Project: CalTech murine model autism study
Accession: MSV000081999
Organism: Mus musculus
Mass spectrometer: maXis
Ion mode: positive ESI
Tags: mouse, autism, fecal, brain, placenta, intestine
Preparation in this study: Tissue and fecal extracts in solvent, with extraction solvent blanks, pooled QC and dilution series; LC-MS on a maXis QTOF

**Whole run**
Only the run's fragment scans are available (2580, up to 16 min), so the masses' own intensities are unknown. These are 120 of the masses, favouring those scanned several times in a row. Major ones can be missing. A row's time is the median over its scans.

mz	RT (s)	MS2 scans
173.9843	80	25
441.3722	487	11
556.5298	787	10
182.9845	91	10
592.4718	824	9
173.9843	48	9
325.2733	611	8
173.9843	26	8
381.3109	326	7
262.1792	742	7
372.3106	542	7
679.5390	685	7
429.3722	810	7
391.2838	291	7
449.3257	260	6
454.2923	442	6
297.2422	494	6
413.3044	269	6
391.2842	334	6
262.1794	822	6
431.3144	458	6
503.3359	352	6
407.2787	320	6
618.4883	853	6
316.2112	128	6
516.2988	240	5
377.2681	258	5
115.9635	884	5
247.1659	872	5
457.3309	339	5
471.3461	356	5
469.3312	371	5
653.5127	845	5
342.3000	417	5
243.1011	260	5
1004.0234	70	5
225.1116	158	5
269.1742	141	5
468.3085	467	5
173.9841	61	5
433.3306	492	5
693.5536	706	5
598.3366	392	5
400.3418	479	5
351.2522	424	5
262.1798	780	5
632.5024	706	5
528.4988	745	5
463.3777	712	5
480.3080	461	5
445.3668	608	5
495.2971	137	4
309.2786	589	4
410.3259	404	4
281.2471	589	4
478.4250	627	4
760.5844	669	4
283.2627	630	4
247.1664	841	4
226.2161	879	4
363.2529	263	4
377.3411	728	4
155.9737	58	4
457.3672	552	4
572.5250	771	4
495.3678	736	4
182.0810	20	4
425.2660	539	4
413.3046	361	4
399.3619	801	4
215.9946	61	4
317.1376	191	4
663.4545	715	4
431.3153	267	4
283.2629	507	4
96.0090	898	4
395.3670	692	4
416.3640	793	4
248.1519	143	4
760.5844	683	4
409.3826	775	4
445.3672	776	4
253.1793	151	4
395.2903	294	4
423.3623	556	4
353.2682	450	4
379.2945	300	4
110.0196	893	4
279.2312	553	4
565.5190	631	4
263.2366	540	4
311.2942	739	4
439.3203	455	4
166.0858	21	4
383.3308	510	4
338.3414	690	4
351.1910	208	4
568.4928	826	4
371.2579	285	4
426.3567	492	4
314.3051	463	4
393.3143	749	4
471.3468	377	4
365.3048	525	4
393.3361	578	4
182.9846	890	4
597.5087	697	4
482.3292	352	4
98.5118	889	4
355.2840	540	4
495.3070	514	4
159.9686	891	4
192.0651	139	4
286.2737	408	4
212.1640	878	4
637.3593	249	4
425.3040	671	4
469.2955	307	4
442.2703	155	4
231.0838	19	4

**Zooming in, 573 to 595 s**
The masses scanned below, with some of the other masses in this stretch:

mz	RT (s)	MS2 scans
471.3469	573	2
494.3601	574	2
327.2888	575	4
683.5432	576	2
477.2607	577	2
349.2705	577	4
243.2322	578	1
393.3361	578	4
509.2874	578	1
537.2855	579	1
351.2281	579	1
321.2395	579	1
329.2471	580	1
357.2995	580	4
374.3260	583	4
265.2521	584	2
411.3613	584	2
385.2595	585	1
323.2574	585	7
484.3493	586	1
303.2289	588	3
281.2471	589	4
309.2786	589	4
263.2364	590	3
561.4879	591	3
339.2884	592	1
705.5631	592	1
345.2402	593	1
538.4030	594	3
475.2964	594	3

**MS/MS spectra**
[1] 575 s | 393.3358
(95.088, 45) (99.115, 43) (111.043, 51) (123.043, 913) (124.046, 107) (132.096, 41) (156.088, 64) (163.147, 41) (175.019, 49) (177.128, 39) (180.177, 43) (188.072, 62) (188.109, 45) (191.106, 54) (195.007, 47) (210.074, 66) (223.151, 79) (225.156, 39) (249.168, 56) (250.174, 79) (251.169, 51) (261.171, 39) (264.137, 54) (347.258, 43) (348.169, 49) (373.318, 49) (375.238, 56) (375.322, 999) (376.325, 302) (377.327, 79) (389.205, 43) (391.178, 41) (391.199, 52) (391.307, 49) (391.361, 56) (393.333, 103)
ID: Tentative composition C25H45O3+. A better scan would help confirm this.

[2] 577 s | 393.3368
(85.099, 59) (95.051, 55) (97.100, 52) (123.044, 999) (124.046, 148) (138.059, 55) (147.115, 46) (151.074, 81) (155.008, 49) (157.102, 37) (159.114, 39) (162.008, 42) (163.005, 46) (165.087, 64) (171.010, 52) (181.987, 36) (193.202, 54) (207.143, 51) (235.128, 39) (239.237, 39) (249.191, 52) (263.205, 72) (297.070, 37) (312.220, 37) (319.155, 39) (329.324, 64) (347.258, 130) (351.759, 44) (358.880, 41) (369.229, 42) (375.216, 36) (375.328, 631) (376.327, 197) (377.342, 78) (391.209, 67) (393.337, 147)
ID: Tentative composition C25H45O3+. A better scan would help confirm this.

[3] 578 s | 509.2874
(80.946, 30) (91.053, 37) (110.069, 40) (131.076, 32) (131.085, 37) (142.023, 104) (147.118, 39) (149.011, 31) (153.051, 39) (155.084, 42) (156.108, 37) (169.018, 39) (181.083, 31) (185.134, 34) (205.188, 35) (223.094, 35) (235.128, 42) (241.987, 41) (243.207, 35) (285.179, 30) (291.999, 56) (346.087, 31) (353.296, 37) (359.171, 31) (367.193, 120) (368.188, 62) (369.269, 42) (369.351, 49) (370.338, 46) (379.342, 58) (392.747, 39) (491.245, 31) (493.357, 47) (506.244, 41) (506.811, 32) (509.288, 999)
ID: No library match. Formula: undetermined. By mass alone: 131.085 C10H11+.

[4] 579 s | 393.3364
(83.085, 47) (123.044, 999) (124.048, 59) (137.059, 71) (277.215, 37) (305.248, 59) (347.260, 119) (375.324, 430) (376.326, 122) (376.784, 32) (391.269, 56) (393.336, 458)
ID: Ion C25H45O3+, likely [M+H]+ of C25H44O3; structure open.
Annotated peaks:
m/z 83.085 C6H11+
m/z 123.044 C7H7O2+
m/z 137.059 C8H9O2+
m/z 305.248 C20H33O2+ (C5H12O lost)
m/z 375.324 C25H43O2+ (H2O lost)
m/z 393.336 C25H45O3+ precursor

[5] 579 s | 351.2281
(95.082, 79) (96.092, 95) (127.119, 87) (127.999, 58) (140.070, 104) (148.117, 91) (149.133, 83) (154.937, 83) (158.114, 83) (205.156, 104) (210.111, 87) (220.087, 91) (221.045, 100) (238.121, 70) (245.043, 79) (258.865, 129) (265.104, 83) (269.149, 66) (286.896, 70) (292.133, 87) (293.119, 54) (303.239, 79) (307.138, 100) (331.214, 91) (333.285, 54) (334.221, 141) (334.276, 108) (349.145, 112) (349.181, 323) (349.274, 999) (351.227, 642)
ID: The ion is C22H32NaO2+. This ion alone may not settle the call. Much of the strong signal is not assigned to this ion.

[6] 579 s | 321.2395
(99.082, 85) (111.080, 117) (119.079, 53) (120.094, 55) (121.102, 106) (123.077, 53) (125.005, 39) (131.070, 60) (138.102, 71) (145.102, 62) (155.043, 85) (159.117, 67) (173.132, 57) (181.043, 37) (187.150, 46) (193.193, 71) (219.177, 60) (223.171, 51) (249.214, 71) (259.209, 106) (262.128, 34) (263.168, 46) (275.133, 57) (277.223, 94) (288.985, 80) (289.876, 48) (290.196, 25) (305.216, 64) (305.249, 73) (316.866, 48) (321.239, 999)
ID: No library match. Formula: undetermined. Mass differences fit CH5N to 290.196. By mass alone: 131.070 C6H11O3+, 111.080 C7H11O+.

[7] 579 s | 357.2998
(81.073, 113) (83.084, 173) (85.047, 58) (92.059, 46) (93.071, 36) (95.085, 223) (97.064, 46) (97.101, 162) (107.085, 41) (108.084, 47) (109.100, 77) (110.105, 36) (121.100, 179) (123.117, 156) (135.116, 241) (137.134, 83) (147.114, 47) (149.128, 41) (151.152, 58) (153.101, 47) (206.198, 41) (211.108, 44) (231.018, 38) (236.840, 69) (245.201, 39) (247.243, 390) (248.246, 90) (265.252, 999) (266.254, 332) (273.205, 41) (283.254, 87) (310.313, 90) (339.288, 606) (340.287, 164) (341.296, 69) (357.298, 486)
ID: A weak lead: MG 18:1, C21H40O4, [M+H]+. A better scan would help confirm this.
Annotated peaks:
m/z 95.085 C7H11+
m/z 97.064 C6H9O+
m/z 97.101 C7H13+
m/z 107.085 C8H11+
m/z 109.100 C8H13+
m/z 121.100 C9H13+
m/z 123.117 C9H15+
m/z 135.116 C10H15+
m/z 265.252 C18H33O+ (C3H8O3 lost)
m/z 273.205 C15H29O4+ (C6H12 lost)
m/z 339.288 C21H39O3+ (H2O lost)
m/z 357.298 C21H41O4+ precursor

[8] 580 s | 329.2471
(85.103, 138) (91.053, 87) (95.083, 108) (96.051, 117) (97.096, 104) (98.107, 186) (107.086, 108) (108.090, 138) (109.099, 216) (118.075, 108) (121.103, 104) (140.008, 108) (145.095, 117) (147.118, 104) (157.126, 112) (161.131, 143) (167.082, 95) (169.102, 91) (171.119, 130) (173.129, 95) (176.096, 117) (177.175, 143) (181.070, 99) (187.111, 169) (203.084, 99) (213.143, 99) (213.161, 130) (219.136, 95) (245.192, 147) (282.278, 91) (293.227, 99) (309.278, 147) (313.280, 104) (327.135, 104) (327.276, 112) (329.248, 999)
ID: Tentative composition C22H33O2+. Much of the strong signal is not assigned to this ion.

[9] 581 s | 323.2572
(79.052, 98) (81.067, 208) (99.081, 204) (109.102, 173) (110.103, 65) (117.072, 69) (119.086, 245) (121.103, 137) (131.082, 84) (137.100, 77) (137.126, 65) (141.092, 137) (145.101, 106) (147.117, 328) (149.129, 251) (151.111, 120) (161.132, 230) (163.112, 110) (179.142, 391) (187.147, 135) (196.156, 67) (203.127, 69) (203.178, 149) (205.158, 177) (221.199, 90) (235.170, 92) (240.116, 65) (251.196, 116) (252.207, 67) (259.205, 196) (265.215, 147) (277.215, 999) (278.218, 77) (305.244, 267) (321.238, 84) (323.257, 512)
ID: Ion C20H35O3+, likely [M+H]+ of C20H34O3; structure open.
Annotated peaks:
m/z 109.102 C8H13+
m/z 119.086 C9H11+
m/z 145.101 C11H13+
m/z 147.117 C11H15+
m/z 151.111 C10H15O+
m/z 161.132 C12H17+
m/z 163.112 C11H15O+
m/z 179.142 C12H19O+
m/z 205.158 C14H21O+
m/z 259.205 C18H27O+
m/z 265.215 C17H29O2+ (C3H6O lost)
m/z 277.215 C18H29O2+ (C2H6O lost)
m/z 323.257 C20H35O3+ precursor

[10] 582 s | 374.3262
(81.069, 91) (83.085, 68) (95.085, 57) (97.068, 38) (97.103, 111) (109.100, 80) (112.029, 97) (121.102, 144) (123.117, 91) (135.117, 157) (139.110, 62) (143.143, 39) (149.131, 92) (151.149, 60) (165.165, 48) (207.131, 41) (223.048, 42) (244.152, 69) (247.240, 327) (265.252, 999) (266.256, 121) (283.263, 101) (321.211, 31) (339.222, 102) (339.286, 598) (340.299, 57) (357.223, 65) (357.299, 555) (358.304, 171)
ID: Appears at about the same time as scan 7, and the two masses fit one molecule, C21H40O4, as [M+H]+ there and [M+NH4]+ here. That would make the ion C21H44NO4+.
Annotated peaks:
m/z 81.069 C6H9+
m/z 83.085 C6H11+
m/z 95.085 C7H11+
m/z 109.100 C8H13+
m/z 121.102 C9H13+
m/z 123.117 C9H15+
m/z 149.131 C11H17+
m/z 265.252 C18H33O+
m/z 283.263 C18H35O2+ (C3H9NO2 lost)
m/z 357.299 C21H41O4+ (NH3 lost)

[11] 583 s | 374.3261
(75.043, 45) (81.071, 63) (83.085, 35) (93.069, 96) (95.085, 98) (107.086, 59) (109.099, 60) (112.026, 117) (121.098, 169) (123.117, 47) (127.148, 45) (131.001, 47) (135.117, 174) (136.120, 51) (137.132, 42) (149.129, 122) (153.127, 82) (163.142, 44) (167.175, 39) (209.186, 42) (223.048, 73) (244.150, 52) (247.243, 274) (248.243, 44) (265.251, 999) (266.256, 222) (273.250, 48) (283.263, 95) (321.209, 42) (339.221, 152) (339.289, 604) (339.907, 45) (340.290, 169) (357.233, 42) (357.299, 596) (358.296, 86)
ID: Comes out with scan 7, and together they fit one molecule, C21H40O4, as [M+H]+ there and [M+NH4]+ here. The ion is then C21H44NO4+.
Annotated peaks:
m/z 75.043 C3H7O2+
m/z 93.069 C7H9+
m/z 95.085 C7H11+
m/z 107.086 C8H11+
m/z 123.117 C9H15+
m/z 127.148 C9H19+
m/z 135.117 C10H15+
m/z 137.132 C10H17+
m/z 153.127 C10H17O+
m/z 265.251 C18H33O+
m/z 283.263 C18H35O2+ (C3H9NO2 lost)
m/z 339.289 C21H39O3+ (H2O + NH3 lost)
m/z 357.299 C21H41O4+ (NH3 lost)

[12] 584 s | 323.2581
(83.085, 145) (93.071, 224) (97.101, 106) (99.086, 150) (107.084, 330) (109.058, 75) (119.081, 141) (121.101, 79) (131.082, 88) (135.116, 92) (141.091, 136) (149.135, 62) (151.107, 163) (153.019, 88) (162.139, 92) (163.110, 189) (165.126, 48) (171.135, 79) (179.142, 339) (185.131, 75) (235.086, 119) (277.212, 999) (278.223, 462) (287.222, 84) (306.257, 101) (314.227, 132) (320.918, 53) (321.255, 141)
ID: Ion C20H35O3+, likely [M+H]+ of C20H34O3; structure open.

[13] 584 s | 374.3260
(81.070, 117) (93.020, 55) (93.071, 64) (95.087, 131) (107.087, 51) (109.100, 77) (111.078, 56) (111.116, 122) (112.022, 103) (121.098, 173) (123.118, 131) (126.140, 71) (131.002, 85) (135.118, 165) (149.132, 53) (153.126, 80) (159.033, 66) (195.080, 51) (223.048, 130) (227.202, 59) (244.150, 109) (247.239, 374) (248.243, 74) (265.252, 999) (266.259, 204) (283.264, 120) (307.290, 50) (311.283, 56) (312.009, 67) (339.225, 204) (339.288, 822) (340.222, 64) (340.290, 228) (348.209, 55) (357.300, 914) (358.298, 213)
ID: Comes out with scan 7, and together they fit one molecule, C21H40O4, as [M+H]+ there and [M+NH4]+ here. That would make the ion C21H44NO4+.
Annotated peaks:
m/z 81.070 C6H9+
m/z 109.100 C8H13+
m/z 111.116 C8H15+
m/z 149.132 C11H17+
m/z 153.126 C10H17O+
m/z 265.252 C18H33O+
m/z 339.288 C21H39O3+ (H2O + NH3 lost)
m/z 357.300 C21H41O4+ (NH3 lost)

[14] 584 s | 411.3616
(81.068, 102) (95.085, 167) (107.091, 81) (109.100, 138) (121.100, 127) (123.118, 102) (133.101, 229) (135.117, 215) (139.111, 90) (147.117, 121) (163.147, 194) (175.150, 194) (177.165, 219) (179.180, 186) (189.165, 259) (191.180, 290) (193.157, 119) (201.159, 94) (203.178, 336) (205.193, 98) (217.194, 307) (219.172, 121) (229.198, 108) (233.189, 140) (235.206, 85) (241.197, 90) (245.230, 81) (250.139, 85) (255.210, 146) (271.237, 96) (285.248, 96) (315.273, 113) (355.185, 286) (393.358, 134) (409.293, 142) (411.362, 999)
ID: The ion is C29H47O+.

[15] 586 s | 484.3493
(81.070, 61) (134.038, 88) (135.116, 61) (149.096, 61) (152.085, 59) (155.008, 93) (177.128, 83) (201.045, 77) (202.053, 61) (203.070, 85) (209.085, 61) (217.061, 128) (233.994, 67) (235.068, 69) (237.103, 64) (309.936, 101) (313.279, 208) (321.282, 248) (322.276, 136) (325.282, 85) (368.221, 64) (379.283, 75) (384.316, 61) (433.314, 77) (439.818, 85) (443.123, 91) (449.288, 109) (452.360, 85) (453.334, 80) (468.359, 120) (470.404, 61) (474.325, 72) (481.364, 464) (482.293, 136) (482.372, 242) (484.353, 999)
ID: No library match. Formula: undetermined. By mass alone: 149.096 C10H13O+, 135.116 C10H15+, 81.070 C6H9+.

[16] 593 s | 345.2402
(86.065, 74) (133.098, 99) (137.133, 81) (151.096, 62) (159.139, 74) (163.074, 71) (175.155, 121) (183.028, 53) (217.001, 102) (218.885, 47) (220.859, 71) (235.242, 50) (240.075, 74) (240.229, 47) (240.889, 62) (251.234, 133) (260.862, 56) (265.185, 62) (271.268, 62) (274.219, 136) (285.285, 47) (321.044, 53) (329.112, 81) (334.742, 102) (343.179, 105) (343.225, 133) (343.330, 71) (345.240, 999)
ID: The ion is C20H34NaO3+. This ion alone may not settle the call.

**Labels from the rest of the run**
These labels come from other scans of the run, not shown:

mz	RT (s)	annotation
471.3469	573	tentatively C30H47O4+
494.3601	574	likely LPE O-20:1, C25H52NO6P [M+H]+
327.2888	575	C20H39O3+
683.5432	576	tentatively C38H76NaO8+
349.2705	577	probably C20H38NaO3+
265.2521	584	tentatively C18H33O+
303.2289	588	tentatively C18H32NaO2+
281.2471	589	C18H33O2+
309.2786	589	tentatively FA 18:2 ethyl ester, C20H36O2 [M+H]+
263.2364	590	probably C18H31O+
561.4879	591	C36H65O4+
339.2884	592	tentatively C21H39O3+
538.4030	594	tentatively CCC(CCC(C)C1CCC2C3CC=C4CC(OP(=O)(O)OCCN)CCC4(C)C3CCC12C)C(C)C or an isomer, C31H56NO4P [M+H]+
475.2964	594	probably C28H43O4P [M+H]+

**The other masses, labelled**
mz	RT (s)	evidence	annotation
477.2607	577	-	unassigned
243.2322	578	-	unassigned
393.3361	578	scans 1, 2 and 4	probably C25H44O3 [M+H]+
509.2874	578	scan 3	unassigned
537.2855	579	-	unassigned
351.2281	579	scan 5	probably C22H32NaO2+ (the spectrum may be mixed)
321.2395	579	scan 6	unassigned
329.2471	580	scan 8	tentatively C22H33O2+ (the spectrum may be mixed)
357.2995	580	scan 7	tentatively MG 18:1, C21H40O4 [M+H]+
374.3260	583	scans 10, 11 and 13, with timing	probably [M+NH4]+ of the molecule that gives 357.2995 (tentatively MG 18:1)
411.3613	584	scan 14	probably C29H47O+
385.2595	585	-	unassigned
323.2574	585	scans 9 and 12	probably C20H34O3 [M+H]+
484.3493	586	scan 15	unassigned
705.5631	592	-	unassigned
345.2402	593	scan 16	probably C20H34NaO3+

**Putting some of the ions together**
- At 580 s, 2 masses probably come from one molecule, tentatively MG 18:1 (C21H40O4): 357.2995 [M+H]+ and 374.3260 [M+NH4]+.